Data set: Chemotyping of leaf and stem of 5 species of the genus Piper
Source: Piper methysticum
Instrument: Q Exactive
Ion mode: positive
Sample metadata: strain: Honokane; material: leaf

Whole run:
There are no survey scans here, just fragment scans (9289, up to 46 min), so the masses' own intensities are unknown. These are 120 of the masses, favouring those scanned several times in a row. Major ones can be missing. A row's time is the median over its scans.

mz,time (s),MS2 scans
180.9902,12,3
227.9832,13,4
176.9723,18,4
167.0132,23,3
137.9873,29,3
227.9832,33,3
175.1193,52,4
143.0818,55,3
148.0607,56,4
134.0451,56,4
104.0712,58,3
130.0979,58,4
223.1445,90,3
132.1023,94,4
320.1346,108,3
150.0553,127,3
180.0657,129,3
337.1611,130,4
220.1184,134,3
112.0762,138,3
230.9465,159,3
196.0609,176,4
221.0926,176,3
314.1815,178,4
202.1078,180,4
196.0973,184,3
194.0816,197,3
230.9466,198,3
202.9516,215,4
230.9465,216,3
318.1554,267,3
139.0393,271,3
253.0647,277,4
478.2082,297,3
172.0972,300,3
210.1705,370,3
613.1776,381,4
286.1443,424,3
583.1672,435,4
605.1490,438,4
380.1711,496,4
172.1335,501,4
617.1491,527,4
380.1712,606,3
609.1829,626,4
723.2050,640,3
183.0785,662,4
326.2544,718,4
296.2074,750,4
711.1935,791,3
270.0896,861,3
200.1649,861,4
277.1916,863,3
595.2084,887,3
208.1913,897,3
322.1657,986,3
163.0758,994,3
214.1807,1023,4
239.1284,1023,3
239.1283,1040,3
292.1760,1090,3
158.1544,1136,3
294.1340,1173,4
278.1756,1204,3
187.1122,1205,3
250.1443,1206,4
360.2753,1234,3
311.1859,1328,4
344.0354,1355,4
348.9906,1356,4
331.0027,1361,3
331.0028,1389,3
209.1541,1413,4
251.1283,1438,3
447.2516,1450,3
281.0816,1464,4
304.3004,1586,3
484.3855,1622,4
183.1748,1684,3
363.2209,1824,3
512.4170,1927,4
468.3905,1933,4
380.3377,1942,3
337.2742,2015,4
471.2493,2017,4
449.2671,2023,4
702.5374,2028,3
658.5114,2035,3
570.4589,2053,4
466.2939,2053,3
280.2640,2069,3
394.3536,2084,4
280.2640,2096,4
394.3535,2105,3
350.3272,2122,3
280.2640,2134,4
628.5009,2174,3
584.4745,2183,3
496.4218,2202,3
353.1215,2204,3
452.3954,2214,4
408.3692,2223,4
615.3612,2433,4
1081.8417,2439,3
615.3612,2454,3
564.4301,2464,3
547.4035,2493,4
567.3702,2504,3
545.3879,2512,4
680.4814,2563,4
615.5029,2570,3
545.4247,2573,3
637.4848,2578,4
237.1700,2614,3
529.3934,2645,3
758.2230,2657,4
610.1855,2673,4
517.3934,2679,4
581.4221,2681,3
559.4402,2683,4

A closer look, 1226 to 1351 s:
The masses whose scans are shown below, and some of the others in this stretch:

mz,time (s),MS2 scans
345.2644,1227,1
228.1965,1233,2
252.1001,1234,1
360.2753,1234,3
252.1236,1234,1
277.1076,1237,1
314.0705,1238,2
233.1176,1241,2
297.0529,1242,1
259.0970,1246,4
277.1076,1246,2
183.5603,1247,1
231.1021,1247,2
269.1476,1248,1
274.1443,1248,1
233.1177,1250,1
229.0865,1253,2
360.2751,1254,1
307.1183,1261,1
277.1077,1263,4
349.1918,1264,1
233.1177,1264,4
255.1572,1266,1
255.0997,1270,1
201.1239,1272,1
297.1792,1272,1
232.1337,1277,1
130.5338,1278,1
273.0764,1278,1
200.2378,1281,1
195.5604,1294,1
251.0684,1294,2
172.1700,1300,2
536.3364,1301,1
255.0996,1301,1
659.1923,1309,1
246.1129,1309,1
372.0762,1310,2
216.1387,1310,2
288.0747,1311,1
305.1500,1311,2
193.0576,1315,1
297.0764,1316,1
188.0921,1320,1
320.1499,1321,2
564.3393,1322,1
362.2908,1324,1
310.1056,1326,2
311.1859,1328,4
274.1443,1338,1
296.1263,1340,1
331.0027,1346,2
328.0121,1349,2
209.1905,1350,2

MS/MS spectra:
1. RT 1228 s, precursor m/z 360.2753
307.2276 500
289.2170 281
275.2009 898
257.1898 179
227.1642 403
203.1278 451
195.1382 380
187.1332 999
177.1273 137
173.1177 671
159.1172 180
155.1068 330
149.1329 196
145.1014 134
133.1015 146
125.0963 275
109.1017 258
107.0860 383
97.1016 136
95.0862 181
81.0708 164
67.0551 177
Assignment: Likely formula C19H34O5 ([M+NH4]+, ion C19H38NO5+). Likely class: Fatty Acyls.
Fragment ions:
- m/z 67.0551 C5H7+
- m/z 81.0708 C6H9+
- m/z 95.0862 C7H11+
- m/z 97.1016 C7H13+
- m/z 107.0860 C8H11+
- m/z 109.1017 C8H13+
- m/z 125.0963 C8H13O+
- m/z 133.1015 C10H13+
- m/z 145.1014 C11H13+
- m/z 149.1329 C11H17+
- m/z 155.1068 C9H15O2+
- m/z 159.1172 C12H15+
- m/z 173.1177 C9H17O3+
- m/z 177.1273 C12H17O+
- m/z 187.1332 C10H19O3+
- m/z 195.1382 C12H19O2+
- m/z 203.1278 C10H19O4+
- m/z 227.1642 C13H23O3+
- m/z 257.1898 C18H25O+
- m/z 275.2009 C18H27O2+
- m/z 289.2170 C19H29O2+
- m/z 307.2276 C19H31O3+ (2 H2O + NH3 lost)

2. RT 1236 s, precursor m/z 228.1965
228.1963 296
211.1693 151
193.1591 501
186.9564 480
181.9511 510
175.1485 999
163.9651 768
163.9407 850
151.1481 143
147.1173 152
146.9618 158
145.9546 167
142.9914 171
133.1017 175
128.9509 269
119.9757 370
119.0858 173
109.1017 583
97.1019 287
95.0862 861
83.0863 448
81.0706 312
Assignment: Composition C13H26NO2+; not identified further.
Fragment ions:
- m/z 81.0706 C6H9+
- m/z 83.0863 C6H11+
- m/z 95.0862 C7H11+
- m/z 97.1019 C7H13+
- m/z 109.1017 C8H13+
- m/z 119.0858 C9H11+
- m/z 133.1017 C10H13+
- m/z 147.1173 C11H15+
- m/z 151.1481 C11H19+ (C2H7NO2 lost)
- m/z 175.1485 C13H19+ (2 H2O + NH3 lost)
- m/z 193.1591 C13H21O+ (H2O + NH3 lost)
- m/z 211.1693 C13H23O2+ (NH3 lost)
- m/z 228.1963 C13H26NO2+ (precursor)

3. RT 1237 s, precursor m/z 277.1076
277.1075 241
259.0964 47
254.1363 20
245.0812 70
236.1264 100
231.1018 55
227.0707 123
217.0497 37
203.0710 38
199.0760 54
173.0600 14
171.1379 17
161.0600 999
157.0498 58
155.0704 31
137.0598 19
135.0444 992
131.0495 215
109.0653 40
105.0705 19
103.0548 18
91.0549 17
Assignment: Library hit: 7,8-dihydromethysticin; C15H16O5; [M+H]+; COC1=CC(=O)OC(CCc2ccc3c(c2)OCO3)C1.
Fragment ions:
- m/z 103.0548 C8H7+
- m/z 109.0653 C7H9O+
- m/z 131.0495 C9H7O+
- m/z 135.0444 C8H7O2+ methylenedioxybenzyl or methoxybenzoyl
- m/z 137.0598 C8H9O2+ (*Cc1ccc2c(c1)OCO2)
- m/z 155.0704 C8H11O3+ (*CCC1CC(OC)=CC(=O)O1)
- m/z 161.0600 C10H9O2+
- m/z 173.0600 C11H9O2+
- m/z 199.0760 C13H11O2+ (C2H6O3 lost)
- m/z 203.0710 C12H11O3+ (C3H6O2 lost)
- m/z 217.0497 C12H9O4+ (C3H8O lost)
- m/z 227.0707 C14H11O3+
- m/z 231.1018 C14H15O3+ (CH2O2 lost)
- m/z 245.0812 C14H13O4+ (CH4O lost)
- m/z 259.0964 C15H15O4+ (H2O lost)
- m/z 277.1075 C15H17O5+ (precursor)

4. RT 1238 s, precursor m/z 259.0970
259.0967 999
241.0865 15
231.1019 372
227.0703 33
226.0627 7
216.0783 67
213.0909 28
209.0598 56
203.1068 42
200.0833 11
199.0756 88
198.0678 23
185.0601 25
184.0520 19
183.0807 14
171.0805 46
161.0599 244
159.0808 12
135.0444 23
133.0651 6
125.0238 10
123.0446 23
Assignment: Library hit: Yangonin; C15H14O4; [M+H]+; COc1ccc(C=Cc2cc(OC)cc(=O)o2)cc1.
Fragment ions:
- m/z 123.0446 C7H7O2+
- m/z 125.0238 C6H5O3+ (*c1cc(OC)cc(=O)o1)
- m/z 133.0651 C9H9O+ (*C=Cc1ccc(OC)cc1)
- m/z 135.0444 C8H7O2+
- m/z 159.0808 C11H11O+
- m/z 161.0599 C10H9O2+ (C5H6O2 lost)
- m/z 171.0805 C12H11O+ (C3H4O3 lost)
- m/z 183.0807 C13H11O+ (C2H4O3 lost)
- m/z 185.0601 C12H9O2+ (C3H6O2 lost)
- m/z 199.0756 C13H11O2+ (C2H4O2 lost)
- m/z 203.1068 C13H15O2+ (C2O2 lost)
- m/z 209.0598 C14H9O2+
- m/z 213.0909 C14H13O2+ (CH2O2 lost)
- m/z 216.0783 C13H12O3+•
- m/z 227.0703 C14H11O3+ (CH4O lost)
- m/z 231.1019 C14H15O3+ (CO lost)
- m/z 241.0865 C15H13O3+ (H2O lost)
- m/z 259.0967 C15H15O4+ (precursor)

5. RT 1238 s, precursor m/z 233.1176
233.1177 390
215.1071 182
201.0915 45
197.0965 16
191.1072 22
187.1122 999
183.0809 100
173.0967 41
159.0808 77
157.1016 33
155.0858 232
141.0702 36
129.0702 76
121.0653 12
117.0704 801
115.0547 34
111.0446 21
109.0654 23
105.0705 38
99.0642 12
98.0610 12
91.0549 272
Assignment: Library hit: Dihydrokavain; C14H16O3; [M+H]+; COC1=CC(=O)OC(CCc2ccccc2)C1.
Fragment ions:
- m/z 91.0549 C7H7+ benzyl/tropylium
- m/z 105.0705 C8H9+ (*CCc1ccccc1)
- m/z 109.0654 C7H9O+
- m/z 111.0446 C6H7O2+
- m/z 115.0547 C9H7+
- m/z 117.0704 C9H9+
- m/z 121.0653 C8H9O+
- m/z 129.0702 C10H9+
- m/z 141.0702 C11H9+ (C3H8O3 lost)
- m/z 155.0858 C12H11+ (C2H6O3 lost)
- m/z 157.1016 C12H13+ (C2H4O3 lost)
- m/z 159.0808 C11H11O+ (C3H6O2 lost)
- m/z 173.0967 C12H13O+ (C2H4O2 lost)
- m/z 183.0809 C13H11O+
- m/z 187.1122 C13H15O+ (CH2O2 lost)
- m/z 191.1072 C12H15O2+ (C2H2O lost)
- m/z 197.0965 C14H13O+ (2 H2O lost)
- m/z 201.0915 C13H13O2+ (CH4O lost)
- m/z 215.1071 C14H15O2+ (H2O lost)
- m/z 233.1177 C14H17O3+ (precursor)

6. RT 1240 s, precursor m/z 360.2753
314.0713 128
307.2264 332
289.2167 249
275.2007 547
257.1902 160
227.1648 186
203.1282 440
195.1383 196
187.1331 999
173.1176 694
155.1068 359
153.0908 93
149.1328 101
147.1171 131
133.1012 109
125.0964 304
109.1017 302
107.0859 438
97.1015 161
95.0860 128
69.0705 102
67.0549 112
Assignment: Likely formula C19H34O5 ([M+NH4]+, ion C19H38NO5+). Likely class: Fatty Acyls.
Fragment ions:
- m/z 67.0549 C5H7+
- m/z 69.0705 C5H9+
- m/z 95.0860 C7H11+
- m/z 97.1015 C7H13+
- m/z 107.0859 C8H11+
- m/z 109.1017 C8H13+
- m/z 125.0964 C8H13O+
- m/z 133.1012 C10H13+
- m/z 147.1171 C11H15+
- m/z 149.1328 C11H17+
- m/z 153.0908 C9H13O2+
- m/z 155.1068 C9H15O2+
- m/z 173.1176 C9H17O3+
- m/z 187.1331 C10H19O3+
- m/z 195.1383 C12H19O2+
- m/z 203.1282 C10H19O4+
- m/z 227.1648 C13H23O3+
- m/z 257.1902 C18H25O+
- m/z 275.2007 C18H27O2+
- m/z 289.2167 C19H29O2+
- m/z 307.2264 C19H31O3+ (2 H2O + NH3 lost)

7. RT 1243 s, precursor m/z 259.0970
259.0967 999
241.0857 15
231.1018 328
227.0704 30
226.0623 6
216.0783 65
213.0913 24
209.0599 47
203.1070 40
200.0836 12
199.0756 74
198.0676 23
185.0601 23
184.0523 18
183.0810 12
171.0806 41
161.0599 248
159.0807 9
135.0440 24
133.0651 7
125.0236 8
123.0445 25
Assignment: Neutral formula C15H14O4 ([M+H]+); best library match Yangonin, SMILES COc1ccc(C=Cc2cc(OC)cc(=O)o2)cc1.
Fragment ions:
- m/z 123.0445 C7H7O2+
- m/z 125.0236 C6H5O3+ (*c1cc(OC)cc(=O)o1)
- m/z 133.0651 C9H9O+ (*C=Cc1ccc(OC)cc1)
- m/z 135.0440 C8H7O2+
- m/z 159.0807 C11H11O+
- m/z 161.0599 C10H9O2+ (C5H6O2 lost)
- m/z 171.0806 C12H11O+ (C3H4O3 lost)
- m/z 183.0810 C13H11O+ (C2H4O3 lost)
- m/z 185.0601 C12H9O2+ (C3H6O2 lost)
- m/z 199.0756 C13H11O2+ (C2H4O2 lost)
- m/z 203.1070 C13H15O2+ (C2O2 lost)
- m/z 209.0599 C14H9O2+
- m/z 213.0913 C14H13O2+ (CH2O2 lost)
- m/z 216.0783 C13H12O3+•
- m/z 227.0704 C14H11O3+ (CH4O lost)
- m/z 231.1018 C14H15O3+ (CO lost)
- m/z 241.0857 C15H13O3+ (H2O lost)
- m/z 259.0967 C15H15O4+ (precursor)

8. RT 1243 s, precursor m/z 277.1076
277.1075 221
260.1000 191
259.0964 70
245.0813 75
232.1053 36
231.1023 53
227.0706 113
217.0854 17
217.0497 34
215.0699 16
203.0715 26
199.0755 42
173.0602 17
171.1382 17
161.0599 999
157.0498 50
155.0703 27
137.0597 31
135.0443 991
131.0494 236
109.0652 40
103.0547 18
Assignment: Neutral formula C15H16O5 ([M+H]+); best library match 7,8-dihydromethysticin, SMILES COC1=CC(=O)OC(CCc2ccc3c(c2)OCO3)C1.
Fragment ions:
- m/z 103.0547 C8H7+
- m/z 109.0652 C7H9O+
- m/z 131.0494 C9H7O+
- m/z 135.0443 C8H7O2+ methylenedioxybenzyl or methoxybenzoyl
- m/z 137.0597 C8H9O2+ (*Cc1ccc2c(c1)OCO2)
- m/z 155.0703 C8H11O3+ (*CCC1CC(OC)=CC(=O)O1)
- m/z 161.0599 C10H9O2+
- m/z 173.0602 C11H9O2+
- m/z 199.0755 C13H11O2+ (C2H6O3 lost)
- m/z 203.0715 C12H11O3+ (C3H6O2 lost)
- m/z 215.0699 C13H11O3+ (C2H6O2 lost)
- m/z 217.0497 C12H9O4+ (C3H8O lost)
- m/z 217.0854 C13H13O3+ (C2H4O2 lost)
- m/z 227.0706 C14H11O3+
- m/z 231.1023 C14H15O3+ (CH2O2 lost)
- m/z 245.0813 C14H13O4+ (CH4O lost)
- m/z 259.0964 C15H15O4+ (H2O lost)
- m/z 277.1075 C15H17O5+ (precursor)

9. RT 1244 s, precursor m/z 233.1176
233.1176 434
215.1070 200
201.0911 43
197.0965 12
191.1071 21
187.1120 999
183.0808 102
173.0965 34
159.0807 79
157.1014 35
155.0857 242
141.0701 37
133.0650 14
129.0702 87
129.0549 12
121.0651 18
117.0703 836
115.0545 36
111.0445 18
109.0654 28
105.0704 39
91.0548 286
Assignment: [M+H]+, C14H16O3, COC1=CC(=O)OC(CCc2ccccc2)C1, Dihydrokavain [level 2].
Fragment ions:
- m/z 91.0548 C7H7+ benzyl/tropylium
- m/z 105.0704 C8H9+ (*CCc1ccccc1)
- m/z 109.0654 C7H9O+
- m/z 111.0445 C6H7O2+
- m/z 115.0545 C9H7+
- m/z 117.0703 C9H9+
- m/z 121.0651 C8H9O+
- m/z 129.0702 C10H9+
- m/z 133.0650 C9H9O+
- m/z 141.0701 C11H9+ (C3H8O3 lost)
- m/z 155.0857 C12H11+ (C2H6O3 lost)
- m/z 157.1014 C12H13+ (C2H4O3 lost)
- m/z 159.0807 C11H11O+ (C3H6O2 lost)
- m/z 173.0965 C12H13O+ (C2H4O2 lost)
- m/z 183.0808 C13H11O+
- m/z 187.1120 C13H15O+ (CH2O2 lost)
- m/z 191.1071 C12H15O2+ (C2H2O lost)
- m/z 197.0965 C14H13O+ (2 H2O lost)
- m/z 201.0911 C13H13O2+ (CH4O lost)
- m/z 215.1070 C14H15O2+ (H2O lost)
- m/z 233.1176 C14H17O3+ (precursor)

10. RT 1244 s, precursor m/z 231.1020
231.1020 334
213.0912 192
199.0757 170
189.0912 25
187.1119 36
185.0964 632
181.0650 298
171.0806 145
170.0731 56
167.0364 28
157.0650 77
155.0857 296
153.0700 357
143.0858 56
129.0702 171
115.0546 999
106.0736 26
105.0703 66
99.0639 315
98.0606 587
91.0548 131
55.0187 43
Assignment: Composition C14H15O3+; not identified further. Likely class: Kavalactones.
Fragment ions:
- m/z 55.0187 C3H3O+
- m/z 91.0548 C7H7+
- m/z 105.0703 C8H9+
- m/z 115.0546 C9H7+
- m/z 129.0702 C10H9+
- m/z 143.0858 C11H11+ (C3H4O3 lost)
- m/z 153.0700 C12H9+ (C2H6O3 lost)
- m/z 155.0857 C12H11+ (C2H4O3 lost)
- m/z 157.0650 C11H9O+ (C3H6O2 lost)
- m/z 171.0806 C12H11O+ (C2H4O2 lost)
- m/z 181.0650 C13H9O+
- m/z 185.0964 C13H13O+ (CH2O2 lost)
- m/z 199.0757 C13H11O2+ (CH4O lost)
- m/z 213.0912 C14H13O2+ (H2O lost)
- m/z 231.1020 C14H15O3+ (precursor)

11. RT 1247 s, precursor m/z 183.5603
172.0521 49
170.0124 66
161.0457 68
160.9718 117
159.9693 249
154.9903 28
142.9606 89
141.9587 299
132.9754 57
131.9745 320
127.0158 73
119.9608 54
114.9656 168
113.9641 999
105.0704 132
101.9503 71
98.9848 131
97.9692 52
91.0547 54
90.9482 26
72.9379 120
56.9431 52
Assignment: Likely inorganic or metal-containing ion.

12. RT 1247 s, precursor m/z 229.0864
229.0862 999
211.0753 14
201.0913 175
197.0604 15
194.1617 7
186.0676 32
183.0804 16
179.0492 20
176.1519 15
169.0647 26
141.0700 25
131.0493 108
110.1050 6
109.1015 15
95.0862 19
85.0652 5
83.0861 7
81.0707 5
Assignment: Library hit: Desmethoxyyangonin; C14H12O3; [M+H]+; o1c(C=Cc2ccccc2)cc(OC)cc1=O.
Fragment ions:
- m/z 131.0493 C9H7O+ (C5H6O2 lost)
- m/z 141.0700 C11H9+ (C3H4O3 lost)
- m/z 169.0647 C12H9O+ (C2H4O2 lost)
- m/z 179.0492 C13H7O+
- m/z 183.0804 C13H11O+ (CH2O2 lost)
- m/z 186.0676 C12H10O2+•
- m/z 197.0604 C13H9O2+ (CH4O lost)
- m/z 201.0913 C13H13O2+ (CO lost)
- m/z 211.0753 C14H11O2+ (H2O lost)
- m/z 229.0862 C14H13O3+ (precursor)

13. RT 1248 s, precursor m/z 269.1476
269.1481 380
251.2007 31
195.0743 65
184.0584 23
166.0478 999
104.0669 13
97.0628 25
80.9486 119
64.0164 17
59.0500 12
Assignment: Ranked ion formulas (unconfirmed): C11H22N2NaO4+, score 0.09. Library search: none.

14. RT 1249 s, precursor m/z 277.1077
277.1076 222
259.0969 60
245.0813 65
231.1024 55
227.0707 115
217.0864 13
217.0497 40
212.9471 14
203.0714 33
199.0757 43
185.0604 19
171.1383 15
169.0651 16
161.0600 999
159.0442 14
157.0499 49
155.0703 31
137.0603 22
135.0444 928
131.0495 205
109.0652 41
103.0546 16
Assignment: Putatively 7,8-dihydromethysticin (C15H16O5, [M+H]+): COC1=CC(=O)OC(CCc2ccc3c(c2)OCO3)C1. Compound class: Kavalactones.
Fragment ions:
- m/z 103.0546 C8H7+
- m/z 109.0652 C7H9O+
- m/z 131.0495 C9H7O+
- m/z 135.0444 C8H7O2+ methylenedioxybenzyl or methoxybenzoyl
- m/z 137.0603 C8H9O2+ (*Cc1ccc2c(c1)OCO2)
- m/z 155.0703 C8H11O3+ (*CCC1CC(OC)=CC(=O)O1)
- m/z 159.0442 C10H7O2+
- m/z 161.0600 C10H9O2+
- m/z 169.0651 C12H9O+
- m/z 185.0604 C12H9O2+ (C3H8O3 lost)
- m/z 199.0757 C13H11O2+ (C2H6O3 lost)
- m/z 203.0714 C12H11O3+ (C3H6O2 lost)
- m/z 217.0497 C12H9O4+ (C3H8O lost)
- m/z 217.0864 C13H13O3+ (C2H4O2 lost)
- m/z 227.0707 C14H11O3+
- m/z 231.1024 C14H15O3+ (CH2O2 lost)
- m/z 245.0813 C14H13O4+ (CH4O lost)
- m/z 259.0969 C15H15O4+ (H2O lost)
- m/z 277.1076 C15H17O5+ (precursor)

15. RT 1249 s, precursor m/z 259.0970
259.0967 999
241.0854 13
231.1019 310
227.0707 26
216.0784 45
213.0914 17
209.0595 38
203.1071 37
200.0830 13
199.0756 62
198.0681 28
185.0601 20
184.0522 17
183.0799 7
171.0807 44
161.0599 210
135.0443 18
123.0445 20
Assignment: Yangonin, C15H14O4, [M+H]+, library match (level 2). SMILES COc1ccc(C=Cc2cc(OC)cc(=O)o2)cc1. Compound class: Phenylpropanoids and polyketides / Kavalactones.
Fragment ions:
- m/z 123.0445 C7H7O2+
- m/z 135.0443 C8H7O2+
- m/z 161.0599 C10H9O2+ (C5H6O2 lost)
- m/z 171.0807 C12H11O+ (C3H4O3 lost)
- m/z 183.0799 C13H11O+ (C2H4O3 lost)
- m/z 185.0601 C12H9O2+ (C3H6O2 lost)
- m/z 199.0756 C13H11O2+ (C2H4O2 lost)
- m/z 203.1071 C13H15O2+ (C2O2 lost)
- m/z 209.0595 C14H9O2+
- m/z 213.0914 C14H13O2+ (CH2O2 lost)
- m/z 216.0784 C13H12O3+•
- m/z 227.0707 C14H11O3+ (CH4O lost)
- m/z 231.1019 C14H15O3+ (CO lost)
- m/z 241.0854 C15H13O3+ (H2O lost)
- m/z 259.0967 C15H15O4+ (precursor)

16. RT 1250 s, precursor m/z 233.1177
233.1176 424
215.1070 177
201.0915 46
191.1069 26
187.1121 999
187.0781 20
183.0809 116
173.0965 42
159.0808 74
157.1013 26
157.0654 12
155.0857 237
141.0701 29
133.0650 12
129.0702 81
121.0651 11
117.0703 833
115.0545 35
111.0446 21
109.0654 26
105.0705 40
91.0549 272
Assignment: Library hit: Dihydrokavain; C14H16O3; [M+H]+; COC1=CC(=O)OC(CCc2ccccc2)C1.
Fragment ions:
- m/z 91.0549 C7H7+ benzyl/tropylium
- m/z 105.0705 C8H9+ (*CCc1ccccc1)
- m/z 109.0654 C7H9O+
- m/z 111.0446 C6H7O2+
- m/z 115.0545 C9H7+
- m/z 117.0703 C9H9+
- m/z 121.0651 C8H9O+
- m/z 129.0702 C10H9+
- m/z 133.0650 C9H9O+
- m/z 141.0701 C11H9+ (C3H8O3 lost)
- m/z 155.0857 C12H11+ (C2H6O3 lost)
- m/z 157.0654 C11H9O+ (C3H8O2 lost)
- m/z 157.1013 C12H13+ (C2H4O3 lost)
- m/z 159.0808 C11H11O+ (C3H6O2 lost)
- m/z 173.0965 C12H13O+ (C2H4O2 lost)
- m/z 183.0809 C13H11O+
- m/z 187.1121 C13H15O+ (CH2O2 lost)
- m/z 191.1069 C12H15O2+ (C2H2O lost)
- m/z 201.0915 C13H13O2+ (CH4O lost)
- m/z 215.1070 C14H15O2+ (H2O lost)
- m/z 233.1176 C14H17O3+ (precursor)

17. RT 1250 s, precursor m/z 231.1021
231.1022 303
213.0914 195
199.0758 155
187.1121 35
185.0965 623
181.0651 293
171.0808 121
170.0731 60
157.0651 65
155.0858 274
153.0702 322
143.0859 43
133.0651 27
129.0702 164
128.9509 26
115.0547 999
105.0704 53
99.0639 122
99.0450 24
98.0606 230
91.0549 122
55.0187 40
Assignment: [M+H]+, C14H14O3, COC1=CC(=O)OC(C=Cc2ccccc2)C1, Kawain [level 2].
Fragment ions:
- m/z 55.0187 C3H3O+
- m/z 91.0549 C7H7+ benzyl/tropylium
- m/z 99.0450 C5H7O2+
- m/z 115.0547 C9H7+
- m/z 129.0702 C10H9+
- m/z 133.0651 C9H9O+ (C5H6O2 lost)
- m/z 143.0859 C11H11+ (C3H4O3 lost)
- m/z 153.0702 C12H9+ (C2H6O3 lost)
- m/z 155.0858 C12H11+ (C2H4O3 lost)
- m/z 157.0651 C11H9O+ (C3H6O2 lost)
- m/z 171.0808 C12H11O+ (C2H4O2 lost)
- m/z 181.0651 C13H9O+
- m/z 185.0965 C13H13O+ (CH2O2 lost)
- m/z 187.1121 C13H15O+ (CO2 lost)
- m/z 199.0758 C13H11O2+ (CH4O lost)
- m/z 213.0914 C14H13O2+ (H2O lost)
- m/z 231.1022 C14H15O3+ (precursor)

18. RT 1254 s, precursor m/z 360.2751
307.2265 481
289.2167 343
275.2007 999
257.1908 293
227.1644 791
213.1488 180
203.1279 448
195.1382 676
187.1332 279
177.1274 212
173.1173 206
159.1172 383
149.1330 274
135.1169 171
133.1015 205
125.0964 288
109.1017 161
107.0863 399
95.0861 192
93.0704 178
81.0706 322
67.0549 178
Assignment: Likely formula C19H34O5 ([M+NH4]+, ion C19H38NO5+).
Fragment ions:
- m/z 67.0549 C5H7+
- m/z 81.0706 C6H9+
- m/z 93.0704 C7H9+
- m/z 95.0861 C7H11+
- m/z 107.0863 C8H11+
- m/z 109.1017 C8H13+
- m/z 125.0964 C8H13O+
- m/z 133.1015 C10H13+
- m/z 135.1169 C10H15+
- m/z 149.1330 C11H17+
- m/z 159.1172 C12H15+
- m/z 173.1173 C9H17O3+
- m/z 177.1274 C12H17O+
- m/z 187.1332 C10H19O3+
- m/z 195.1382 C12H19O2+
- m/z 203.1279 C10H19O4+
- m/z 213.1488 C12H21O3+
- m/z 227.1644 C13H23O3+
- m/z 257.1908 C18H25O+
- m/z 275.2007 C18H27O2+
- m/z 289.2167 C19H29O2+
- m/z 307.2265 C19H31O3+ (2 H2O + NH3 lost)

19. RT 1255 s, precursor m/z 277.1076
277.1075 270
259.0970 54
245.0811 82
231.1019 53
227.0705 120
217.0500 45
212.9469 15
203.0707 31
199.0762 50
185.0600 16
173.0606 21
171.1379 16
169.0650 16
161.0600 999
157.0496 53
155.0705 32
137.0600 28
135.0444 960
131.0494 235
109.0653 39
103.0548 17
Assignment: Putatively 7,8-dihydromethysticin (C15H16O5, [M+H]+): COC1=CC(=O)OC(CCc2ccc3c(c2)OCO3)C1.
Fragment ions:
- m/z 103.0548 C8H7+
- m/z 109.0653 C7H9O+
- m/z 131.0494 C9H7O+
- m/z 135.0444 C8H7O2+ methylenedioxybenzyl or methoxybenzoyl
- m/z 137.0600 C8H9O2+ (*Cc1ccc2c(c1)OCO2)
- m/z 155.0705 C8H11O3+ (*CCC1CC(OC)=CC(=O)O1)
- m/z 161.0600 C10H9O2+
- m/z 169.0650 C12H9O+
- m/z 173.0606 C11H9O2+
- m/z 185.0600 C12H9O2+ (C3H8O3 lost)
- m/z 199.0762 C13H11O2+ (C2H6O3 lost)
- m/z 203.0707 C12H11O3+ (C3H6O2 lost)
- m/z 217.0500 C12H9O4+ (C3H8O lost)
- m/z 227.0705 C14H11O3+
- m/z 231.1019 C14H15O3+ (CH2O2 lost)
- m/z 245.0811 C14H13O4+ (CH4O lost)
- m/z 259.0970 C15H15O4+ (H2O lost)
- m/z 277.1075 C15H17O5+ (precursor)

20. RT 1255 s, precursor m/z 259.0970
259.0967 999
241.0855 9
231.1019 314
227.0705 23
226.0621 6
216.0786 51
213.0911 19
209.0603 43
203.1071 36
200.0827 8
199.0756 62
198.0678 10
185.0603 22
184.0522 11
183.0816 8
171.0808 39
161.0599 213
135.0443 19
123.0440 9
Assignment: Putatively Yangonin (C15H14O4, [M+H]+): COc1ccc(C=Cc2cc(OC)cc(=O)o2)cc1. Class: Phenylpropanoids and polyketides / Kavalactones.
Fragment ions:
- m/z 123.0440 C7H7O2+
- m/z 135.0443 C8H7O2+
- m/z 161.0599 C10H9O2+ (C5H6O2 lost)
- m/z 171.0808 C12H11O+ (C3H4O3 lost)
- m/z 183.0816 C13H11O+ (C2H4O3 lost)
- m/z 185.0603 C12H9O2+ (C3H6O2 lost)
- m/z 199.0756 C13H11O2+ (C2H4O2 lost)
- m/z 203.1071 C13H15O2+ (C2O2 lost)
- m/z 209.0603 C14H9O2+
- m/z 213.0911 C14H13O2+ (CH2O2 lost)
- m/z 216.0786 C13H12O3+•
- m/z 227.0705 C14H11O3+ (CH4O lost)
- m/z 231.1019 C14H15O3+ (CO lost)
- m/z 241.0855 C15H13O3+ (H2O lost)
- m/z 259.0967 C15H15O4+ (precursor)

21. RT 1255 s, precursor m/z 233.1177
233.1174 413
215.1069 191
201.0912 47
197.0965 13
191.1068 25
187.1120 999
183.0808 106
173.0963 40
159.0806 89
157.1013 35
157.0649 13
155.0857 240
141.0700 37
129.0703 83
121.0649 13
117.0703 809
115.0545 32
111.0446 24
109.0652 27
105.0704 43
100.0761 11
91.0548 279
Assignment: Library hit: Dihydrokavain; C14H16O3; [M+H]+; c1ccc(CCC2CC(OC)=CC(=O)O2)cc1. Belongs to Kavalactones.
Fragment ions:
- m/z 91.0548 C7H7+ benzyl/tropylium
- m/z 105.0704 C8H9+ (*CCc1ccccc1)
- m/z 109.0652 C7H9O+
- m/z 111.0446 C6H7O2+
- m/z 115.0545 C9H7+
- m/z 117.0703 C9H9+
- m/z 121.0649 C8H9O+
- m/z 129.0703 C10H9+
- m/z 141.0700 C11H9+ (C3H8O3 lost)
- m/z 155.0857 C12H11+ (C2H6O3 lost)
- m/z 157.0649 C11H9O+ (C3H8O2 lost)
- m/z 157.1013 C12H13+ (C2H4O3 lost)
- m/z 159.0806 C11H11O+ (C3H6O2 lost)
- m/z 173.0963 C12H13O+ (C2H4O2 lost)
- m/z 183.0808 C13H11O+
- m/z 187.1120 C13H15O+ (CH2O2 lost)
- m/z 191.1068 C12H15O2+ (C2H2O lost)
- m/z 197.0965 C14H13O+ (2 H2O lost)
- m/z 201.0912 C13H13O2+ (CH4O lost)
- m/z 215.1069 C14H15O2+ (H2O lost)
- m/z 233.1174 C14H17O3+ (precursor)

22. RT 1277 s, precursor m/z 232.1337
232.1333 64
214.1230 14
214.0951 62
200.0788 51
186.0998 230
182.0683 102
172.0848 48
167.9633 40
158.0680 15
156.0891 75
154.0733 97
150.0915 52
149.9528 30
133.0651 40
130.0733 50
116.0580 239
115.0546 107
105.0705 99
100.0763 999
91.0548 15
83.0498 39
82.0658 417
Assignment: Likely formula C14H17NO2 ([M+H]+, ion C14H18NO2+).
Fragment ions:
- m/z 82.0658 C5H8N+
- m/z 100.0763 C5H10NO+
- m/z 105.0705 C8H9+
- m/z 115.0546 C9H7+
- m/z 133.0651 C9H9O+ (C5H9NO lost)
- m/z 150.0915 C9H12NO+ (C5H6O lost)
- m/z 232.1333 C14H18NO2+ (precursor)

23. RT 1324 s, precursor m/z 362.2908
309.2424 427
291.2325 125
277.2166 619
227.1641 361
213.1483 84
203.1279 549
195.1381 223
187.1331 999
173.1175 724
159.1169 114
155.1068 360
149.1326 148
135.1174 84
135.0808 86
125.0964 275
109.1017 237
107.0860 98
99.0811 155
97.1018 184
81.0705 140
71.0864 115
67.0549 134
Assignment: Likely formula C19H36O5 ([M+NH4]+, ion C19H40NO5+). Likely class: Fatty Acyls.
Fragment ions:
- m/z 67.0549 C5H7+
- m/z 71.0864 C5H11+
- m/z 81.0705 C6H9+
- m/z 97.1018 C7H13+
- m/z 99.0811 C6H11O+
- m/z 107.0860 C8H11+
- m/z 109.1017 C8H13+
- m/z 125.0964 C8H13O+
- m/z 135.0808 C9H11O+
- m/z 135.1174 C10H15+
- m/z 149.1326 C11H17+
- m/z 155.1068 C9H15O2+
- m/z 159.1169 C12H15+
- m/z 173.1175 C9H17O3+
- m/z 187.1331 C10H19O3+
- m/z 195.1381 C12H19O2+
- m/z 203.1279 C10H19O4+
- m/z 277.2166 C18H29O2+
- m/z 291.2325 C19H31O2+
- m/z 309.2424 C19H33O3+ (2 H2O + NH3 lost)

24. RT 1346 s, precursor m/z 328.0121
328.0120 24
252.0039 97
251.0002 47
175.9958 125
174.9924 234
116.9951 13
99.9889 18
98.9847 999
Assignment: Ion formula probably C9H19Cl3O4P+. What was isolated is the M+1 isotope of that ion.

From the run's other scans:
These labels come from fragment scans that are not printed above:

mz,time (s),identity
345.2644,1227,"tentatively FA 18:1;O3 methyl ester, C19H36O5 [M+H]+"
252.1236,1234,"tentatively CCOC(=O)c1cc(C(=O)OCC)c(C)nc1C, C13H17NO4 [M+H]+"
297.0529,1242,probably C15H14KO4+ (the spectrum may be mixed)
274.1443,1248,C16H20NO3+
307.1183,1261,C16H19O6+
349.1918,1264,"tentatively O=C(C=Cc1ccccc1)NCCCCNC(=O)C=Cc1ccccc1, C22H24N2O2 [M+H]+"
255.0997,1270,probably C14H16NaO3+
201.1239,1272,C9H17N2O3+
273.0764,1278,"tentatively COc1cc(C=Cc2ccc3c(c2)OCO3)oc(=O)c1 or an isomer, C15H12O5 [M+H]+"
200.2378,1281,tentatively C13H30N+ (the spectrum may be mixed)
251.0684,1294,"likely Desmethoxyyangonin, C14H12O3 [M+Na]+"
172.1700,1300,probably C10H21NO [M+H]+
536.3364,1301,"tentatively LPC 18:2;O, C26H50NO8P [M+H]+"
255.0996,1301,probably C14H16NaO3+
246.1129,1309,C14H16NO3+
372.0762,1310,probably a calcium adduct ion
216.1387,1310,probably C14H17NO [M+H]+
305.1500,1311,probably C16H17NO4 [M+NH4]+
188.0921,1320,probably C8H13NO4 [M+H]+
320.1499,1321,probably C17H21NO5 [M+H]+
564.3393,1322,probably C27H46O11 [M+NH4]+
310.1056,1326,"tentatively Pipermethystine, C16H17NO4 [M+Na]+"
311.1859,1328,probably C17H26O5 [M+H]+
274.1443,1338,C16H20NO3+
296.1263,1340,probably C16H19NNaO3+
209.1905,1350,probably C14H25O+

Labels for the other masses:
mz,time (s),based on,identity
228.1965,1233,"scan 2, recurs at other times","C13H26NO2+ (perhaps background, or a peak's tail)"
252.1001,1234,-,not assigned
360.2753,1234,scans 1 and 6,probably C19H34O5 [M+NH4]+
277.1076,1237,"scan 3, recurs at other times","putatively 7,8-dihydromethysticin, C15H16O5 [M+H]+ (perhaps background, or a peak's tail)"
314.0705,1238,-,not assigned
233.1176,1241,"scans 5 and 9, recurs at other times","putatively Dihydrokavain, C14H16O3 [M+H]+ (perhaps background, or a peak's tail)"
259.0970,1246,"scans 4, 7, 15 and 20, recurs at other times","putatively Yangonin, C15H14O4 [M+H]+ (perhaps background, or a peak's tail)"
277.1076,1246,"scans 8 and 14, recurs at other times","putatively 7,8-dihydromethysticin, C15H16O5 [M+H]+ (perhaps background, or a peak's tail)"
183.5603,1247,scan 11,probably an inorganic or metal-containing ion
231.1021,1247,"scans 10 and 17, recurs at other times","putatively Kawain, C14H14O3 [M+H]+ (perhaps background, or a peak's tail)"
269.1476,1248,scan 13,not assigned
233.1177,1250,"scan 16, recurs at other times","putatively Dihydrokavain, C14H16O3 [M+H]+ (perhaps background, or a peak's tail)"
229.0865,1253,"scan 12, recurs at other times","putatively Desmethoxyyangonin, C14H12O3 [M+H]+ (perhaps background, or a peak's tail)"
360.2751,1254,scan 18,probably C19H34O5 [M+NH4]+
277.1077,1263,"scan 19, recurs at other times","putatively 7,8-dihydromethysticin, C15H16O5 [M+H]+ (perhaps background, or a peak's tail)"
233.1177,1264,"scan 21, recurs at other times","putatively Dihydrokavain, C14H16O3 [M+H]+ (perhaps background, or a peak's tail)"
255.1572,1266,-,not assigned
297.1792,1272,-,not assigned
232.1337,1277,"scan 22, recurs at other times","probably C14H17NO2 [M+H]+ (perhaps background, or a peak's tail)"
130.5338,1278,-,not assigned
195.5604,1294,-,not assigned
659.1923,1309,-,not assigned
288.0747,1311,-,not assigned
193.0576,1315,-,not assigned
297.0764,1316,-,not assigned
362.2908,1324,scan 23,probably C19H36O5 [M+NH4]+
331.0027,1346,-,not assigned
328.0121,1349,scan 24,perhaps an isotope peak of C9H19Cl3O4P+